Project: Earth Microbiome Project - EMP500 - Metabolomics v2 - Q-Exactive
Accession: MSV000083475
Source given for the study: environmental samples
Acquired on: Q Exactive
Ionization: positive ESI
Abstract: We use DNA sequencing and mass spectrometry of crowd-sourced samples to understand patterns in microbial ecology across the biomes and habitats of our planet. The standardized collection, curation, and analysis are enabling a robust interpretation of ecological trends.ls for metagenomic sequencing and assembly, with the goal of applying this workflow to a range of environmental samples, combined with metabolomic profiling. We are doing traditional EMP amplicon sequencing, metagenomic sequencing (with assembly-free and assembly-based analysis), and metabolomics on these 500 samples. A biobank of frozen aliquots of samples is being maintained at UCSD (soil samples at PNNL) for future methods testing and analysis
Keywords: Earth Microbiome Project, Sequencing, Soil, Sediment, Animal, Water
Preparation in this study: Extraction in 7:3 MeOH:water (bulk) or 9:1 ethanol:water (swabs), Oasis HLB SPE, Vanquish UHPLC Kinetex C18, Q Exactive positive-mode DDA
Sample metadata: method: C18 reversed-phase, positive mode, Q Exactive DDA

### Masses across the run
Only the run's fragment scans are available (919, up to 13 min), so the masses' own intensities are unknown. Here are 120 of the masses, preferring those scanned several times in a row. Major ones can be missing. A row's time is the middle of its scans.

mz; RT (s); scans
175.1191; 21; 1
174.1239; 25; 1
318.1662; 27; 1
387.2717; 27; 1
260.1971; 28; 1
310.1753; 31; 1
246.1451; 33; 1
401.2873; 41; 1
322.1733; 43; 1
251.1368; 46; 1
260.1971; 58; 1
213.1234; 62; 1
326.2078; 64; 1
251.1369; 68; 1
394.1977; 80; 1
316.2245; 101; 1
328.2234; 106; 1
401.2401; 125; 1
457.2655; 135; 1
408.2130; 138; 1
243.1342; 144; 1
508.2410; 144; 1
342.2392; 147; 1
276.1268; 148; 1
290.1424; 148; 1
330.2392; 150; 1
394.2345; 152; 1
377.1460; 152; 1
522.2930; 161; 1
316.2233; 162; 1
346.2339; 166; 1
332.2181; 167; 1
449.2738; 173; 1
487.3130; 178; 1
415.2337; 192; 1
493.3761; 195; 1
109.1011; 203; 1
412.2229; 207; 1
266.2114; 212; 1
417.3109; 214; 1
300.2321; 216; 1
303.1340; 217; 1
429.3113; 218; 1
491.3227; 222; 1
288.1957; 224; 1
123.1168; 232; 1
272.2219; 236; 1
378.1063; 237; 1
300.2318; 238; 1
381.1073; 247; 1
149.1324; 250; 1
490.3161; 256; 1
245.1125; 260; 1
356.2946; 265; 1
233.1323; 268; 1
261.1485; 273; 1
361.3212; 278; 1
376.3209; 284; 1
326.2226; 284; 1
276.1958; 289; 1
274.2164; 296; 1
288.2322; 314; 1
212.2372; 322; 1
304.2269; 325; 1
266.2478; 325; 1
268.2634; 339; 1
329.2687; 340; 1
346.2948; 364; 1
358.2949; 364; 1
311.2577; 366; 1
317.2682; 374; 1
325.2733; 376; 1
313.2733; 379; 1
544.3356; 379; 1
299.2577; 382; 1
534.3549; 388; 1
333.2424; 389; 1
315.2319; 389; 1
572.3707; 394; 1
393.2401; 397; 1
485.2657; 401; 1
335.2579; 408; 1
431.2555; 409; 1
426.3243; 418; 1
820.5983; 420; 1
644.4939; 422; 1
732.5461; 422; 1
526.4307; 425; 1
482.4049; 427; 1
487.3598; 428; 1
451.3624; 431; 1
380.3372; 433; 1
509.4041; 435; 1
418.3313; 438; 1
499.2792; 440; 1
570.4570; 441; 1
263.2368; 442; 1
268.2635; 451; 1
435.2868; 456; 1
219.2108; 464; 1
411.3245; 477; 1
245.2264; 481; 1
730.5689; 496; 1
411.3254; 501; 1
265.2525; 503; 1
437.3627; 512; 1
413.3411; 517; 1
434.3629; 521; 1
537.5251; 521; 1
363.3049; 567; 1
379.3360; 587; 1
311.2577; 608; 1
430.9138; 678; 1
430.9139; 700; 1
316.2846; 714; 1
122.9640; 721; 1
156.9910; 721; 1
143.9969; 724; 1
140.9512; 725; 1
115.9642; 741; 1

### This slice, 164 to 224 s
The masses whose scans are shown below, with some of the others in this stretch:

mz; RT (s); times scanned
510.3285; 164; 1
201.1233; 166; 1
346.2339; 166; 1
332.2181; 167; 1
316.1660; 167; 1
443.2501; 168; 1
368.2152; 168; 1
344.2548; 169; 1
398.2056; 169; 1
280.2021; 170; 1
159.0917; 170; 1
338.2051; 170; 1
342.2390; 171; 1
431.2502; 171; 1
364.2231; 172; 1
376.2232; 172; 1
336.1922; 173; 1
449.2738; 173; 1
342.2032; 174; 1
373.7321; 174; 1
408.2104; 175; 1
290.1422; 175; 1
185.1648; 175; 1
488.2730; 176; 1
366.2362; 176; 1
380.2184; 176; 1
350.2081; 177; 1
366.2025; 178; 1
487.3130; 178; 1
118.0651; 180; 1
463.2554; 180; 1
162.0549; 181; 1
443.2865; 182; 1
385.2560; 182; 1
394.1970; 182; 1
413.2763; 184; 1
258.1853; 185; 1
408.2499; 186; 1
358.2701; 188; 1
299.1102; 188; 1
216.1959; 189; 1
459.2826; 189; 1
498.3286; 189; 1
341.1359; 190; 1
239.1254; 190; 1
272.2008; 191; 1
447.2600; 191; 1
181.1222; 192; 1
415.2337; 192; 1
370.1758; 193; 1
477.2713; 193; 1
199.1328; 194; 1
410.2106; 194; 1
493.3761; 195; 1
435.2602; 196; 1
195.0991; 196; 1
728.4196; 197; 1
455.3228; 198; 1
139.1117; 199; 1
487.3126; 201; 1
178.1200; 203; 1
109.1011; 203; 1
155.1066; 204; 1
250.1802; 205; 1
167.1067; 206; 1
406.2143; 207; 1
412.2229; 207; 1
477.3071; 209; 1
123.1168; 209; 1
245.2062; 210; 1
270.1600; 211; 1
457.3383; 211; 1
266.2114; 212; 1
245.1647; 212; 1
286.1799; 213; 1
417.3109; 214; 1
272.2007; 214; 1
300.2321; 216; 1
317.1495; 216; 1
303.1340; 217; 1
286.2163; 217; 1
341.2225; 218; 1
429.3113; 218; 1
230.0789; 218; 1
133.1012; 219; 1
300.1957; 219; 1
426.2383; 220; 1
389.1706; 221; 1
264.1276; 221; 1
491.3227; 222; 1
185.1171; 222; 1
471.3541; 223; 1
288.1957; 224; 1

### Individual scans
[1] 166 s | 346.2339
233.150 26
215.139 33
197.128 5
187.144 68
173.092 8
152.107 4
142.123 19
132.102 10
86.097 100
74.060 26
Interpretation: Ion C16H32N3O5+, likely [M+H]+ of C16H31N3O5; structure open. Confidence 0.99.
Chance of each structure for C16H31N3O5 [M+H]+:
  13% Thr-Ile-Ile, CCC(C)C(NC(=O)C(NC(=O)C(N)C(C)O)C(C)CC)C(=O)O
  7% Thr-Ile-Leu, CCC(C)C(NC(=O)C(N)C(C)O)C(=O)NC(CC(C)C)C(=O)O
  5% Thr-Leu-Ile, CCC(C)C(NC(=O)C(CC(C)C)NC(=O)C(N)C(C)O)C(=O)O
  75% something else
Peak assignments:
  233.150 = C10H21N2O4+ loss of C6H11NO
  215.139 = C10H19N2O3+ loss of C6H13NO2
  197.128 = C10H17N2O2+ loss of C6H15NO3
  187.144 = C9H19N2O2+ loss of C7H13NO3
  173.092 = C7H13N2O3+ loss of C9H19NO2
  152.107 = C9H14NO+ loss of C7H18N2O4
  142.123 = C8H16NO+
  132.102 = C6H14NO2+
  86.097 = C5H12N+
  74.060 = C3H8NO+

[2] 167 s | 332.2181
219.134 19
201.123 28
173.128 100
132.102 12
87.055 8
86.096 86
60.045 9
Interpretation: Ion C15H30N3O5+, likely [M+H]+ of C15H29N3O5; structure open. Confidence 0.99.
Chance of each structure for C15H29N3O5 [M+H]+:
  11% Ile-Ser-Ile, CCC(C)C(N)C(=O)NC(CO)C(=O)NC(C(=O)O)C(C)CC
  6% Leu-Ser-Leu, CC(C)CC(N)C(=O)NC(CO)C(=O)NC(CC(C)C)C(=O)O
  4% Ile-Ser-Leu, CCC(C)C(N)C(=O)NC(CO)C(=O)NC(CC(C)C)C(=O)O
  4% Leu-Ser-Ile, CCC(C)C(NC(=O)C(CO)NC(=O)C(N)CC(C)C)C(=O)O
  75% something else
Peak assignments:
  219.134 = C9H19N2O4+ loss of C6H11NO
  201.123 = C9H17N2O3+ loss of C6H13NO2
  173.128 = C8H17N2O2+ loss of C7H13NO3
  132.102 = C6H14NO2+
  87.055 = C3H7N2O+
  86.096 = C5H12N+
  60.045 = C2H6NO+

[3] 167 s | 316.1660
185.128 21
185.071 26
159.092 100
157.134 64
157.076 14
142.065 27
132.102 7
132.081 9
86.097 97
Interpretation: Best ion formula, uncertain: C17H22N3O3+. Confidence 0.72.
Peak assignments:
  185.128 = C9H17N2O2+ loss of C8H5NO
  185.071 = C11H9N2O+ loss of C6H13NO2
  159.092 = C10H11N2+ loss of C7H11NO3
  157.134 = C8H17N2O+ loss of C9H5NO2
  157.076 = C10H9N2+ loss of C7H13NO3
  142.065 = C10H8N+ loss of C7H14N2O3
  132.102 = C6H14NO2+ loss of C11H8N2O
  132.081 = C9H10N+ loss of C8H12N2O3
  86.097 = C5H12N+

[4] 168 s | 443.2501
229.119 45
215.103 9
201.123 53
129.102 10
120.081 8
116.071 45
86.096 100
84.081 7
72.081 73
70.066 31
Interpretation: Ion C20H35N4O7+, likely [M+H]+ of C20H34N4O7; structure open. Confidence 0.97.
Peak assignments:
  229.119 = C10H17N2O4+
  215.103 = C9H15N2O4+
  201.123 = C9H17N2O3+
  129.102 = C6H13N2O+
  120.081 = C8H10N+
  116.071 = C5H10NO2+
  86.096 = C5H12N+
  84.081 = C5H10N+
  72.081 = C4H10N+
  70.066 = C4H8N+

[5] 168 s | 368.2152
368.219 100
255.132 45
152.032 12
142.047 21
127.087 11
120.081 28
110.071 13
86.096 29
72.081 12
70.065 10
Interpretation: Comes out with scan 1, and the two masses fit one molecule, C16H31N3O5, as [M+H]+ there and [M+Na]+ here. Without that clue: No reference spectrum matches. No formula scored well. Small ions: 127.087 C6H11N2O+, 120.081 C8H10N+, 110.071 C5H8N3+, 86.096 C5H12N+, 72.081 C4H10N+, 70.065 C4H8N+. Commonly read as 120.081 (phenylalanine immonium), 110.071 (histidine immonium), 86.096 (leucine or isoleucine immonium), though other structures fit.

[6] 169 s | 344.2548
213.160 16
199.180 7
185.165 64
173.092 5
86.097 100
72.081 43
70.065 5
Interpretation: Ion C17H34N3O4+, likely [M+H]+ of C17H33N3O4; structure open. Confidence 0.99.
Chance of each structure for C17H33N3O4 [M+H]+:
  6% Val-Ile-Ile, CCC(C)C(NC(=O)C(NC(=O)C(N)C(C)C)C(C)CC)C(=O)O
  4% Val-Ile-Leu, CCC(C)C(NC(=O)C(N)C(C)C)C(=O)NC(CC(C)C)C(=O)O
  3% Val-Leu-Ile, CCC(C)C(NC(=O)C(CC(C)C)NC(=O)C(N)C(C)C)C(=O)O
  87% something else
Peak assignments:
  213.160 = C11H21N2O2+ loss of C6H13NO2
  199.180 = C11H23N2O+ loss of C6H11NO3
  185.165 = C10H21N2O+ loss of C7H13NO3
  173.092 = C7H13N2O3+ loss of C10H21NO
  86.097 = C5H12N+
  72.081 = C4H10N+
  70.065 = C4H8N+

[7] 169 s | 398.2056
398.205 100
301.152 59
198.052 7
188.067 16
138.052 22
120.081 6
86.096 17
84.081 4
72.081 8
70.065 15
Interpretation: [M+Na]+ of C20H29N3O4; a weak lead is Phe-Leu-Pro, CC(C)CC(NC(=O)C(N)Cc1ccccc1)C(=O)N1CCCC1C(=O)O or something close to it. Confidence 0.50. Likely class: Carboxylic acids and derivatives.
Chance of each structure for C20H29N3O4 [M+Na]+:
  10% Phe-Ile-Pro, CCC(C)C(NC(=O)C(N)Cc1ccccc1)C(=O)N1CCCC1C(=O)O
  10% Phe-Leu-Pro, CC(C)CC(NC(=O)C(N)Cc1ccccc1)C(=O)N1CCCC1C(=O)O
  80% something else
Peak assignments:
  398.205 = C20H29N3NaO4+ (precursor)
  301.152 = C15H22N2NaO3+ loss of C5H7NO
  138.052 = C5H9NNaO2+
  120.081 = C8H10N+
  86.096 = C5H12N+
  84.081 = C5H10N+
  72.081 = C4H10N+
  70.065 = C4H8N+

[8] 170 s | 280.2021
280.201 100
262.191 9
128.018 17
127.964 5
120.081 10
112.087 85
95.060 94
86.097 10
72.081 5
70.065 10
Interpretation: Best ion formula, uncertain: C15H26N3O2+. Confidence 0.74.
Peak assignments:
  280.201 = C15H26N3O2+ (precursor)
  262.191 = C15H24N3O+ loss of H2O
  120.081 = C8H10N+ loss of C7H16N2O2
  112.087 = C5H10N3+ loss of C10H16O2
  95.060 = C5H7N2+ loss of C10H19NO2
  86.097 = C5H12N+ loss of C10H14N2O2
  72.081 = C4H10N+
  70.065 = C4H8N+

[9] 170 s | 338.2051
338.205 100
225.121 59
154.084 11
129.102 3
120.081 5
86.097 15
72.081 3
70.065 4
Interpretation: Ion C15H29N3NaO4+, likely [M+Na]+ of C15H29N3O4; structure open. Confidence 0.95.
Peak assignments:
  338.205 = C15H29N3NaO4+ (precursor)
  225.121 = C9H18N2NaO3+ loss of C6H11NO
  154.084 = C6H13NNaO2+ loss of C9H16N2O2
  129.102 = C6H13N2O+
  120.081 = C8H10N+
  86.097 = C5H12N+
  72.081 = C4H10N+
  70.065 = C4H8N+

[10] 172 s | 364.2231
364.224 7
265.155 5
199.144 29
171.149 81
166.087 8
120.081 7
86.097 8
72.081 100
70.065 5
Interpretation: Likely Val-Val-Phe, CC(C)C(N)C(=O)NC(C(=O)NC(Cc1ccccc1)C(=O)O)C(C)C or a close isomer (C19H29N3O4, [M+H]+). Confidence 0.76.
Peak assignments:
  364.224 = C19H30N3O4+ (precursor)
  265.155 = C14H21N2O3+ loss of C5H9NO
  199.144 = C10H19N2O2+ loss of C9H11NO2
  171.149 = C9H19N2O+ loss of C10H11NO3
  166.087 = C9H12NO2+ loss of C10H18N2O2
  120.081 = C8H10N+
  86.097 = C5H12N+
  72.081 = C4H10N+
  70.065 = C4H8N+

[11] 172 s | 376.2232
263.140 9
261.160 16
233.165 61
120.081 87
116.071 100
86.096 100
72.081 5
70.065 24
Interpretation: Appears at about the same time as scan 7, and together they fit one molecule, C20H29N3O4, as [M+Na]+ there and [M+H]+ here. Going by this scan only: [M+H]+ of C20H29N3O4; a weak lead is Leu-Phe-Pro, CC(C)CC(N)C(=O)NC(Cc1ccccc1)C(=O)N1CCCC1C(=O)O or something close to it. Confidence 0.52. Likely class: Carboxylic acids and derivatives.
Chance of each structure for C20H29N3O4 [M+H]+:
  24% Leu-Phe-Pro, CC(C)CC(N)C(=O)NC(Cc1ccccc1)C(=O)N1CCCC1C(=O)O
  9% Ile-Phe-Pro, CCC(C)C(N)C(=O)NC(Cc1ccccc1)C(=O)N1CCCC1C(=O)O
  4% Phe-Leu-Pro, CC(C)CC(NC(=O)C(N)Cc1ccccc1)C(=O)N1CCCC1C(=O)O
  4% Phe-Ile-Pro, CCC(C)C(NC(=O)C(N)Cc1ccccc1)C(=O)N1CCCC1C(=O)O
  59% something else
Peak assignments:
  263.140 = C14H19N2O3+ loss of C6H11NO
  261.160 = C15H21N2O2+ loss of C5H9NO2
  233.165 = C14H21N2O+ loss of C6H9NO3
  120.081 = C8H10N+
  116.071 = C5H10NO2+
  86.096 = C5H12N+
  72.081 = C4H10N+
  70.065 = C4H8N+

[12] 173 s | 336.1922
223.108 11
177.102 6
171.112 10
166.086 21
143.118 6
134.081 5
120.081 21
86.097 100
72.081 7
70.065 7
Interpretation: [M+H]+ of C17H25N3O4; a weak lead is Ile-Gly-Phe, CCC(C)C(N)C(=O)NCC(=O)NC(Cc1ccccc1)C(=O)O or something close to it. Confidence 0.60.
Peak assignments:
  223.108 = C11H15N2O3+ loss of C6H11NO
  177.102 = C10H13N2O+ loss of C7H13NO3
  171.112 = C8H15N2O2+ loss of C9H11NO2
  166.086 = C9H12NO2+ loss of C8H14N2O2
  143.118 = C7H15N2O+ loss of C10H11NO3
  134.081 = C5H12NO3+
  120.081 = C8H10N+
  86.097 = C5H12N+
  72.081 = C4H10N+
  70.065 = C4H8N+

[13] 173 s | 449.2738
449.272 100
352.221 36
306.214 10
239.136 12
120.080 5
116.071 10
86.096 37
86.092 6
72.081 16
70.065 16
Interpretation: Ion C21H38N4NaO5+, likely [M+Na]+ of C21H38N4O5; structure open. Another ion of the same compound would help confirm this. Confidence 0.91.
Peak assignments:
  449.272 = C21H38N4NaO5+ (precursor)
  352.221 = C16H31N3NaO4+ loss of C5H7NO
  306.214 = C15H29N3NaO2+ loss of C6H9NO3
  239.136 = C10H20N2NaO3+
  120.080 = C8H10N+
  116.071 = C5H10NO2+
  86.096 = C5H12N+
  72.081 = C4H10N+
  70.065 = C4H8N+

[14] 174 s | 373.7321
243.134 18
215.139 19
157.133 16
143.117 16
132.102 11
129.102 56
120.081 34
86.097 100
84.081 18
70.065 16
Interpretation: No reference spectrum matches. No formula scored well. Small ions: 132.102 C6H14NO2+, 129.102 C6H13N2O+, 120.081 C8H10N+, 86.097 C5H12N+, 84.081 C5H10N+, 70.065 C4H8N+. Commonly read as 120.081 (phenylalanine immonium), 86.097 (leucine or isoleucine immonium), 84.081 (lysine or pipecolate immonium), though other structures fit.

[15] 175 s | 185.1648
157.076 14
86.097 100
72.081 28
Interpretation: Composition C10H21N2O+; not identified further. Confidence 1.00.
Peak assignments:
  86.097 = C5H12N+ loss of C5H9NO
  72.081 = C4H10N+ loss of C6H11NO

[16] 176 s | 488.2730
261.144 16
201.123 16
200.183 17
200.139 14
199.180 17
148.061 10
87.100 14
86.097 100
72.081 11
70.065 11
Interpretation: Ion C21H38N5O8+, likely [M+H]+ of C21H37N5O8; structure open. This scan alone may not settle the call. Confidence 0.83.
Peak assignments:
  261.144 = C11H21N2O5+
  201.123 = C9H17N2O3+
  200.139 = C9H18N3O2+
  199.180 = C11H23N2O+
  148.061 = C5H10NO4+
  86.097 = C5H12N+
  72.081 = C4H10N+
  70.065 = C4H8N+

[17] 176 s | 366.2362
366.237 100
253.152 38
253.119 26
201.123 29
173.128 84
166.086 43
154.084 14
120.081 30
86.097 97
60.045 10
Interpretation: Ion C17H33N3NaO4+, likely [M+Na]+ of C17H33N3O4; structure open. Confidence 0.95.
Peak assignments:
  366.237 = C17H33N3NaO4+ (precursor)
  253.152 = C11H22N2NaO3+ loss of C6H11NO
  201.123 = C9H17N2O3+ loss of C8H16NNaO
  173.128 = C8H17N2O2+ loss of C9H16NNaO2
  166.086 = C9H12NO2+
  154.084 = C6H13NNaO2+
  120.081 = C8H10N+
  86.097 = C5H12N+
  60.045 = C2H6NO+

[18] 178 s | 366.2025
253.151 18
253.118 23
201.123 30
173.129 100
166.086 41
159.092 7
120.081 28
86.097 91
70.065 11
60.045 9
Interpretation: Ion C18H28N3O5+, likely [M+H]+ of C18H27N3O5; structure open. Confidence 0.97.
Chance of each structure for C18H27N3O5 [M+H]+:
  50% Ile-Ser-Phe, CCC(C)C(N)C(=O)NC(CO)C(=O)NC(Cc1ccccc1)C(=O)O
  12% Leu-Ser-Phe, CC(C)CC(N)C(=O)NC(CO)C(=O)NC(Cc1ccccc1)C(=O)O
  38% something else
Peak assignments:
  253.118 = C12H17N2O4+ loss of C6H11NO
  201.123 = C9H17N2O3+ loss of C9H11NO2
  173.129 = C8H17N2O2+ loss of C10H11NO3
  166.086 = C9H12NO2+
  159.092 = C10H11N2+
  120.081 = C8H10N+
  86.097 = C5H12N+
  70.065 = C4H8N+
  60.045 = C2H6NO+

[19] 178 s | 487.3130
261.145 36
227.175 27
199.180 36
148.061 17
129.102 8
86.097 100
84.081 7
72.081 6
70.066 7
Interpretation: Ion C23H43N4O7+, likely [M+H]+ of C23H42N4O7; structure open. Confidence 0.99.
Peak assignments:
  261.145 = C11H21N2O5+
  227.175 = C12H23N2O2+
  199.180 = C11H23N2O+
  148.061 = C5H10NO4+
  129.102 = C6H13N2O+
  86.097 = C5H12N+
  84.081 = C5H10N+
  72.081 = C4H10N+
  70.066 = C4H8N+

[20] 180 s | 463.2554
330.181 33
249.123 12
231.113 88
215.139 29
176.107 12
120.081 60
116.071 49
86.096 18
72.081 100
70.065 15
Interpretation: Ion C23H35N4O6+, likely [M+H]+ of C23H34N4O6; structure open. Confidence 0.96.
Chance of each structure for C23H34N4O6 [M+H]+:
  15% CC(C)C(NC(=O)C(NC(=O)C(N)Cc1ccccc1)C(C)O)C(=O)N1CCCC1C(=O)O (in silico)
  85% something else
Peak assignments:
  330.181 = C18H24N3O3+ loss of C5H11NO3
  249.123 = C13H17N2O3+
  231.113 = C13H15N2O2+
  215.139 = C10H19N2O3+
  176.107 = C11H14NO+
  120.081 = C8H10N+
  116.071 = C5H10NO2+
  86.096 = C5H12N+
  72.081 = C4H10N+
  70.065 = C4H8N+

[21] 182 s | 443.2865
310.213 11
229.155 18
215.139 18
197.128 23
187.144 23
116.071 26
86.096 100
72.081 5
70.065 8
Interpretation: Ion C21H39N4O6+, likely [M+H]+ of C21H38N4O6; structure open. Confidence 0.96.
Chance of each structure for C21H38N4O6 [M+H]+:
  7% CCC(C)C(NC(=O)C(N)C(C)O)C(=O)NC(C(=O)N1CCCC1C(=O)O)C(C)CC (in silico)
  4% CCC(C)C(NC(=O)C(N)C(C)O)C(=O)NC(CC(C)C)C(=O)N1CCCC1C(=O)O (in silico)
  89% something else
Peak assignments:
  310.213 = C16H28N3O3+ loss of C5H11NO3
  229.155 = C11H21N2O3+
  215.139 = C10H19N2O3+
  197.128 = C10H17N2O2+
  187.144 = C9H19N2O2+
  116.071 = C5H10NO2+
  86.096 = C5H12N+
  72.081 = C4H10N+
  70.065 = C4H8N+

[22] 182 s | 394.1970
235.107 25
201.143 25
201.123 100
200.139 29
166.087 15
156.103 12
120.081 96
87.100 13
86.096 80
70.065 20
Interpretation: Ion C19H28N3O6+, likely [M+H]+ of C19H27N3O6; structure open. Confidence 0.94.
Chance of each structure for C19H27N3O6 [M+H]+:
  52% Asp-Ile-Phe, CCC(C)C(NC(=O)C(N)CC(=O)O)C(=O)NC(Cc1ccccc1)C(=O)O
  7% Asp-Leu-Phe, CC(C)CC(NC(=O)C(N)CC(=O)O)C(=O)NC(Cc1ccccc1)C(=O)O
  41% something else
Peak assignments:
  235.107 = C12H15N2O3+ loss of C7H13NO3
  201.123 = C9H17N2O3+ loss of C10H11NO3
  200.139 = C9H18N3O2+ loss of C10H10O4
  166.087 = C9H12NO2+
  156.103 = C8H14NO2+
  120.081 = C8H10N+
  86.096 = C5H12N+
  70.065 = C4H8N+

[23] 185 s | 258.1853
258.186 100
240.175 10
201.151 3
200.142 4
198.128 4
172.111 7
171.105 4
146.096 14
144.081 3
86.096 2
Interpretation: Composition C17H24NO+; not identified further. Confidence 0.99.
Peak assignments:
  258.186 = C17H24NO+ (precursor)
  240.175 = C17H22N+ loss of H2O
  201.151 = C14H19N+•
  200.142 = C14H18N+ loss of C3H6O
  198.128 = C14H16N+ loss of C3H8O
  172.111 = C12H14N+ loss of C5H10O
  171.105 = C12H13N+•
  146.096 = C10H12N+ loss of C7H12O
  144.081 = C10H10N+ loss of C7H14O
  86.096 = C5H12N+ loss of C12H12O

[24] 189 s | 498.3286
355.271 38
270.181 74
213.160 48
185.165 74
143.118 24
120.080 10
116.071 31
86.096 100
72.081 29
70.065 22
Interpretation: Ion C24H44N5O6+, likely [M+H]+ of C24H43N5O6; structure open. Confidence 0.94.
Peak assignments:
  355.271 = C18H35N4O3+ loss of C6H9NO3
  270.181 = C13H24N3O3+
  213.160 = C11H21N2O2+
  185.165 = C10H21N2O+
  143.118 = C7H15N2O+
  120.080 = C8H10N+
  116.071 = C5H10NO2+
  86.096 = C5H12N+
  72.081 = C4H10N+
  70.065 = C4H8N+

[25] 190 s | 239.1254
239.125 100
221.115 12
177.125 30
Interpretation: Composition C11H20NaO4+; not identified further. Confidence 0.99.
Peak assignments:
  239.125 = C11H20NaO4+ (precursor)
  221.115 = C11H18NaO3+ loss of H2O
  177.125 = C10H18NaO+ loss of CH2O3

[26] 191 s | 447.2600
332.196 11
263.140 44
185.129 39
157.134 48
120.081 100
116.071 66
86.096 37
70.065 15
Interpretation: Ion C23H35N4O5+, likely [M+H]+ of C23H34N4O5; structure open. Confidence 0.99.
Peak assignments:
  332.196 = C18H26N3O3+ loss of C5H9NO2
  263.140 = C14H19N2O3+ loss of C9H16N2O2
  185.129 = C9H17N2O2+
  157.134 = C8H17N2O+
  120.081 = C8H10N+
  116.071 = C5H10NO2+
  86.096 = C5H12N+
  70.065 = C4H8N+

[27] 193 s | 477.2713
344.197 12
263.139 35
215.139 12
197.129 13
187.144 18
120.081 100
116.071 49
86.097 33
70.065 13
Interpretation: Ion C24H37N4O6+, likely [M+H]+ of C24H36N4O6; structure open. Confidence 0.96. Likely class: Polypeptides.
Chance of each structure for C24H36N4O6 [M+H]+:
  19% CCC(C)C(NC(=O)C(N)C(C)O)C(=O)NC(Cc1ccccc1)C(=O)N1CCCC1C(=O)O (in silico)
  3% CC(C)CC(NC(=O)C(N)C(C)O)C(=O)NC(Cc1ccccc1)C(=O)N1CCCC1C(=O)O (in silico)
  78% something else
Peak assignments:
  344.197 = C19H26N3O3+ loss of C5H11NO3
  263.139 = C14H19N2O3+
  215.139 = C10H19N2O3+
  197.129 = C10H17N2O2+
  187.144 = C9H19N2O2+
  120.081 = C8H10N+
  116.071 = C5H10NO2+
  86.097 = C5H12N+
  70.065 = C4H8N+

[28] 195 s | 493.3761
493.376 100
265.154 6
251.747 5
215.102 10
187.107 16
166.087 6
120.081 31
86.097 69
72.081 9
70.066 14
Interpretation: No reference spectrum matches. No formula scored well. Small ions: 120.081 C8H10N+, 86.097 C5H12N+, 72.081 C4H10N+, 70.066 C4H8N+. Commonly read as 120.081 (phenylalanine immonium), 86.097 (leucine or isoleucine immonium), 70.066 (proline immonium), though other structures fit.

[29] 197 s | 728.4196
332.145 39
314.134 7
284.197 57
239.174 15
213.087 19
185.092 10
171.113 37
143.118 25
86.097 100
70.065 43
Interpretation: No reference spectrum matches. No formula scored well. Small ions: 171.113 C8H15N2O2+, 143.118 C7H15N2O+, 86.097 C5H12N+, 70.065 C4H8N+. Commonly read as 86.097 (leucine or isoleucine immonium), 70.065 (proline immonium), though other structures fit.

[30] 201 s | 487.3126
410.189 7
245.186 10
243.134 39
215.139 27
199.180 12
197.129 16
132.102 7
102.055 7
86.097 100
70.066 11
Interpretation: Ion C23H43N4O7+, likely [M+H]+ of C23H42N4O7; structure open. Confidence 0.91.
Peak assignments:
  245.186 = C12H25N2O3+
  243.134 = C11H19N2O4+
  215.139 = C10H19N2O3+
  199.180 = C11H23N2O+
  197.129 = C10H17N2O2+
  132.102 = C6H14NO2+
  102.055 = C4H8NO2+
  86.097 = C5H12N+
  70.066 = C4H8N+

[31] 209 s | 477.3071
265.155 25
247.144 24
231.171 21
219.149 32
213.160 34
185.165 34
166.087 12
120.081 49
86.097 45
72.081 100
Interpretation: Ion C25H41N4O5+, likely [M+H]+ of C25H40N4O5; structure open. Confidence 0.96. Likely class: Polypeptides.
Chance of each structure for C25H40N4O5 [M+H]+:
  19% CCC(C)C(N)C(=O)NC(C(=O)NC(C(=O)NC(Cc1ccccc1)C(=O)O)C(C)C)C(C)C (in silico)
  3% CC(C)CC(N)C(=O)NC(C(=O)NC(C(=O)NC(Cc1ccccc1)C(=O)O)C(C)C)C(C)C (in silico)
  78% something else
Peak assignments:
  265.155 = C14H21N2O3+
  247.144 = C14H19N2O2+
  231.171 = C11H23N2O3+
  219.149 = C13H19N2O+
  213.160 = C11H21N2O2+
  185.165 = C10H21N2O+
  166.087 = C9H12NO2+
  120.081 = C8H10N+
  86.097 = C5H12N+
  72.081 = C4H10N+

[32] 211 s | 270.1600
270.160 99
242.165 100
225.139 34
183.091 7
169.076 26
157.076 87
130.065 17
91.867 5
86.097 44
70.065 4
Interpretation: Composition C16H20N3O+; not identified further. Confidence 0.99.
Peak assignments:
  270.160 = C16H20N3O+ (precursor)
  242.165 = C15H20N3+ loss of CO
  225.139 = C15H17N2+ loss of CH3NO
  183.091 = C12H11N2+ loss of C4H9NO
  169.076 = C11H9N2+ loss of C5H11NO
  157.076 = C10H9N2+ loss of C6H11NO
  130.065 = C9H8N+ loss of C7H12N2O
  86.097 = C5H12N+ loss of C11H8N2O
  70.065 = C4H8N+

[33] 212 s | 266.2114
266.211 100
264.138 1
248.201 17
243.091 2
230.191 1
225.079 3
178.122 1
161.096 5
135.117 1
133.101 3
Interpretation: Composition C16H28NO2+; not identified further. Confidence 0.96.
Chance of each structure for C16H27NO2 [M+H]+:
  12% CC1CC2C(O)C(O)C3CCCN4CCCC2C34C1
  9% CC1CC2CC(O)C3CCCN4CC(O)CC2C34C1
  5% CC1CC23C4CCCN2CCCC3C(CC4O)C1O
  3% CC1CC2CC(O)C3CCCN4CCC(O)C2C34C1 (in silico)
  71% something else
Peak assignments:
  266.211 = C16H28NO2+ (precursor)
  248.201 = C16H26NO+ loss of H2O
  230.191 = C16H24N+ loss of 2 H2O
  178.122 = C11H16NO+ loss of C5H12O
  135.117 = C10H15+ loss of C6H13NO2
  133.101 = C10H13+ loss of C6H15NO2

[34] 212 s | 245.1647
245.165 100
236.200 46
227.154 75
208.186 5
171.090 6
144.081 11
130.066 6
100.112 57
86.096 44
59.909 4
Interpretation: Ion C15H21N2O+, likely [M+H]+ of C15H20N2O; structure open. Confidence 0.95.
Chance of each structure for C15H20N2O [M+H]+:
  50% 1-(1H-indol-3-yl)-2-(3-methylbutylamino)ethanone, CC(C)CCNCC(=O)c1c[nH]c2ccccc12
  19% 1-(1H-indol-3-yl)-2-(pentylamino)ethanone, CCCCCNCC(=O)c1c[nH]c2ccccc12
  31% something else
Peak assignments:
  245.165 = C15H21N2O+ (precursor)
  227.154 = C15H19N2+ loss of H2O
  144.081 = C10H10N+ loss of C5H11NO
  130.066 = C9H8N+ loss of C6H13NO
  100.112 = C6H14N+ loss of C9H7NO
  86.096 = C5H12N+ loss of C10H9NO

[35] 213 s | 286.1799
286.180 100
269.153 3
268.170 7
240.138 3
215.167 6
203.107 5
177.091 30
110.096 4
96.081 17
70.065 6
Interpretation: Composition C18H24NO2+; not identified further. Confidence 0.98.
Peak assignments:
  286.180 = C18H24NO2+ (precursor)
  269.153 = C18H21O2+ loss of NH3
  268.170 = C18H22NO+ loss of H2O
  240.138 = C16H18NO+ loss of C2H6O
  215.167 = C15H21N+•
  203.107 = C13H15O2+ loss of C5H9N
  177.091 = C11H13O2+ loss of C7H11N
  110.096 = C7H12N+ loss of C11H12O2
  96.081 = C6H10N+ loss of C12H14O2
  70.065 = C4H8N+

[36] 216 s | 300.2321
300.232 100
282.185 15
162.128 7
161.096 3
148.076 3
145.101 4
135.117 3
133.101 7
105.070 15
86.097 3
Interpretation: Best ion formula, uncertain: C20H30NO+. Confidence 0.55.
Chance of each structure for C20H29NO [M+H]+:
  14% C=C1C2CCC3(CCC4C5(C)CCCC4(C=NC5)C3C2)C1O
  7% Isoazitine, C=C1C2CCC3(CCC4C5(C)C=NCC4(CCC5)C3C2)C1O
  6% Veatchine azomethine, C=C1C2CCC3C45C=NCC(C)(CCC4)C5CCC3(C2)C1O
  73% something else
Peak assignments:
  300.232 = C20H30NO+ (precursor)
  162.128 = C11H16N+ loss of C9H14O
  161.096 = C11H13O+ loss of C9H17N
  148.076 = C9H10NO+ loss of C11H20
  145.101 = C11H13+ loss of C9H17NO
  135.117 = C10H15+ loss of C10H15NO
  133.101 = C10H13+ loss of C10H17NO
  105.070 = C8H9+ loss of C12H21NO
  86.097 = C5H12N+

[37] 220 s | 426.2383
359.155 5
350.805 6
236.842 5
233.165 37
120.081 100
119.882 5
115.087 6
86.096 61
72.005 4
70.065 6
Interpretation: Ion C24H32N3O4+, likely [M+H]+ of C24H31N3O4; structure open. Confidence 0.97. Likely class: Polypeptides.
Chance of each structure for C24H31N3O4 [M+H]+:
  25% Phe-Leu-Phe, CC(C)CC(NC(=O)C(N)Cc1ccccc1)C(=O)NC(Cc1ccccc1)C(=O)O
  14% Leu-Phe-Phe, CC(C)CC(N)C(=O)NC(Cc1ccccc1)C(=O)NC(Cc1ccccc1)C(=O)O
  4% Phe-Phe-Leu, CC(C)CC(NC(=O)C(Cc1ccccc1)NC(=O)C(N)Cc1ccccc1)C(=O)O
  3% Phe-Ile-Phe, CCC(C)C(NC(=O)C(N)Cc1ccccc1)C(=O)NC(Cc1ccccc1)C(=O)O
  54% something else
Peak assignments:
  233.165 = C14H21N2O+ loss of C10H11NO3
  120.081 = C8H10N+
  115.087 = C5H11N2O+
  86.096 = C5H12N+
  70.065 = C4H8N+

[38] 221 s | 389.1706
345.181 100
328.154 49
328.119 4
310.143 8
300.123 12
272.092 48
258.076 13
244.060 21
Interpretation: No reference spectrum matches. Ranked ion formulas (unconfirmed): C20H25N2O6+ 0.83. The first would be C20H24N2O6 as [M+H]+. Assuming C20H25N2O6+: peaks explained: 345.181 C19H25N2O4+, 328.154 C19H22NO4+, 328.119 C18H18NO5+, 310.143 C19H20NO3+, 300.123 C17H18NO4+, 272.092 C15H14NO4+, 258.076 C14H12NO4+, 244.060 C13H10NO4+. Neutral losses: CO2 to 345.181.

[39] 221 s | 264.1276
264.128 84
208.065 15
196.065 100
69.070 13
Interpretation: Ion C12H18N5S+, likely [M+H]+ of C12H17N5S; structure open. Confidence 0.96.
Chance of each structure for C12H17N5S [M+H]+:
  50% CSc1nc(NCC=C(C)C)c2ncn(C)c2n1
  9% CSc1nc(NCC=C(C)C)c2c(ncn2C)n1
  3% CSc1nc(NCC=C(C)C)c2n[nH]c(C)c2n1
  38% something else
Peak assignments:
  264.128 = C12H18N5S+ (precursor)
  208.065 = C8H10N5S+ loss of C4H8
  196.065 = C7H10N5S+ loss of C5H8
  69.070 = C5H9+ loss of C7H9N5S

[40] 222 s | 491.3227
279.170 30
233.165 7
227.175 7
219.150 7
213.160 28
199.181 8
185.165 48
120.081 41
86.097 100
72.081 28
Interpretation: [M+H]+ of C26H42N4O5; a weak lead is CC(C)CC(N)C(=O)NC(CC(C)C)C(=O)NC(C(=O)NC(Cc1ccccc1)C(=O)O)C(C)C or something close to it. Confidence 0.53.
Peak assignments:
  279.170 = C15H23N2O3+
  233.165 = C14H21N2O+
  227.175 = C12H23N2O2+
  219.150 = C13H19N2O+
  213.160 = C11H21N2O2+
  199.181 = C11H23N2O+
  185.165 = C10H21N2O+
  120.081 = C8H10N+
  86.097 = C5H12N+
  72.081 = C4H10N+

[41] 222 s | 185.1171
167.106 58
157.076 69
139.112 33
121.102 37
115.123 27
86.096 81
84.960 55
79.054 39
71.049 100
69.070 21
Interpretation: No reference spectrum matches. No formula scored well. Neutral losses: H2O to 167.106, CH2O2 to 139.112, CH2O2 + H2O to 121.102. Small ions: 139.112 C9H15O+, 121.102 C9H13+, 115.123 C6H15N2+, 79.054 C6H7+, 71.049 C4H7O+, 69.070 C5H9+.

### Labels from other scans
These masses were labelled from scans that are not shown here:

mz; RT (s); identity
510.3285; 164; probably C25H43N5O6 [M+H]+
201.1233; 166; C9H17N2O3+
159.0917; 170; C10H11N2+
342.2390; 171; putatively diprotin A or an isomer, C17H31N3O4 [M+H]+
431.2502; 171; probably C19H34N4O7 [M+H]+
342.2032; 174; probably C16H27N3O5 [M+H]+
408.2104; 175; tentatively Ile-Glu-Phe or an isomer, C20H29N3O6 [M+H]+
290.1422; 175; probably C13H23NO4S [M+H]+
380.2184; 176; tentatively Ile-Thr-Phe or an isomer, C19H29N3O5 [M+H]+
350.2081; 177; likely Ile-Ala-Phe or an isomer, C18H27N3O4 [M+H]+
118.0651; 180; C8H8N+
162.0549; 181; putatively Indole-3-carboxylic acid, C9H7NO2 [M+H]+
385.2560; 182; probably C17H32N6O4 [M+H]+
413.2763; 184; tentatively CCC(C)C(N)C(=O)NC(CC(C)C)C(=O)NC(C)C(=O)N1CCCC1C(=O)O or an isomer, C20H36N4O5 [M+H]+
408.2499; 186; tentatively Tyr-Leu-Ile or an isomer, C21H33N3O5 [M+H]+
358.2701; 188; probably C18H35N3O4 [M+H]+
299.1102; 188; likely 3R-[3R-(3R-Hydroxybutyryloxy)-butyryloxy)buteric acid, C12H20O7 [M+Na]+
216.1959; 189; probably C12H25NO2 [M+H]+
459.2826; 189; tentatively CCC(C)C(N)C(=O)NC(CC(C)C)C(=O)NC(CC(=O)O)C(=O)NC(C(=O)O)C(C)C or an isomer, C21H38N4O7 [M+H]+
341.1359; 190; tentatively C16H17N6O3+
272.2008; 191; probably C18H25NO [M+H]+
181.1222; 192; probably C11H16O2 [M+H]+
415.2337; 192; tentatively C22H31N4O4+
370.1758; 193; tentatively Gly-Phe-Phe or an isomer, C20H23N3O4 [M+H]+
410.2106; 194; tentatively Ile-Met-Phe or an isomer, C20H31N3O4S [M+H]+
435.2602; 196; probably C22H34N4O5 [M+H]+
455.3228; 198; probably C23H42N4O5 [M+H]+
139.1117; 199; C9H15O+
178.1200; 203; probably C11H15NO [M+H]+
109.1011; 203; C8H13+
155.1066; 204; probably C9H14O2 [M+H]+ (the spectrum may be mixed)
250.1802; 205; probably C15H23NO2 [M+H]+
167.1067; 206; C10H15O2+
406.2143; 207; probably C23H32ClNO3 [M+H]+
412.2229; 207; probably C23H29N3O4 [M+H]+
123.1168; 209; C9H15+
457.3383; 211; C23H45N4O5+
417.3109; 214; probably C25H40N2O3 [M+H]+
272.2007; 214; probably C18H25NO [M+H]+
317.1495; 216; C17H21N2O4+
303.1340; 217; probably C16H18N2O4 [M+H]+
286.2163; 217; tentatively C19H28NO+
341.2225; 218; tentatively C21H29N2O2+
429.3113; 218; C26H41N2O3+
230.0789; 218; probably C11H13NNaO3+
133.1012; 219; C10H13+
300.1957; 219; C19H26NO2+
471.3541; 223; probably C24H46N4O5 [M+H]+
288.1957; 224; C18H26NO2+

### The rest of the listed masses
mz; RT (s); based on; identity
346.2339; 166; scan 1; probably C16H31N3O5 [M+H]+
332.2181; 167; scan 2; probably C15H29N3O5 [M+H]+
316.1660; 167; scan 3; tentatively C17H22N3O3+
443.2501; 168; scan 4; probably C20H34N4O7 [M+H]+
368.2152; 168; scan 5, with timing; probably [M+Na]+ of the molecule that gives 346.2339 (C16H31N3O5)
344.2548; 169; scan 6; probably C17H33N3O4 [M+H]+
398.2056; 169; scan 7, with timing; tentatively Phe-Leu-Pro or an isomer, C20H29N3O4 [M+Na]+, though it may just be [M+Na]+ of the molecule that gives 376.2232 (tentatively Leu-Phe-Pro or an isomer)
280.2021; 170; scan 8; tentatively C15H26N3O2+
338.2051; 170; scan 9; probably C15H29N3O4 [M+Na]+
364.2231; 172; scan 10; likely Val-Val-Phe or an isomer, C19H29N3O4 [M+H]+
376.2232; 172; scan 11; tentatively Leu-Phe-Pro or an isomer, C20H29N3O4 [M+H]+
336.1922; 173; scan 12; tentatively Ile-Gly-Phe or an isomer, C17H25N3O4 [M+H]+
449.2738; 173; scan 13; probably C21H38N4O5 [M+Na]+
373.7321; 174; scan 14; unknown
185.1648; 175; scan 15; C10H21N2O+
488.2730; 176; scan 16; probably C21H37N5O8 [M+H]+
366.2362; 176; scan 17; probably C17H33N3O4 [M+Na]+
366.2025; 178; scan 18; probably C18H27N3O5 [M+H]+
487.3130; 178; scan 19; probably C23H42N4O7 [M+H]+
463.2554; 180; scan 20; probably C23H34N4O6 [M+H]+
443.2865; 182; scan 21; probably C21H38N4O6 [M+H]+
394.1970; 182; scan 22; probably C19H27N3O6 [M+H]+
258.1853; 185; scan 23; C17H24NO+
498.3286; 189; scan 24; probably C24H43N5O6 [M+H]+
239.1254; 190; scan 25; C11H20NaO4+
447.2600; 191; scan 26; probably C23H34N4O5 [M+H]+
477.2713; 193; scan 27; probably C24H36N4O6 [M+H]+
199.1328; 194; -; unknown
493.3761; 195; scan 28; unknown
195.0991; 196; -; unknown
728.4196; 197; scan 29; unknown
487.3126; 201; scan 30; probably C23H42N4O7 [M+H]+
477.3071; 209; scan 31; probably C25H40N4O5 [M+H]+
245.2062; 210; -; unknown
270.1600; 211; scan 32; C16H20N3O+
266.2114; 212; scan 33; C16H28NO2+
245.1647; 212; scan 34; probably C15H20N2O [M+H]+
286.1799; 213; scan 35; C18H24NO2+
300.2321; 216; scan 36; tentatively C20H30NO+
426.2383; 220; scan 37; probably C24H31N3O4 [M+H]+
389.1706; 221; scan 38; unknown
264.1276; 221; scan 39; probably C12H17N5S [M+H]+
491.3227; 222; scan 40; tentatively CC(C)CC(N)C(=O)NC(CC(C)C)C(=O)NC(C(=O)NC(Cc1ccccc1)C(=O)O)C(C)C or an isomer, C26H42N4O5 [M+H]+
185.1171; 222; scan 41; unknown

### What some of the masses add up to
- At 166 s, 2 masses probably come from one molecule, C16H31N3O5: 346.2339 [M+H]+ and 368.2152 [M+Na]+.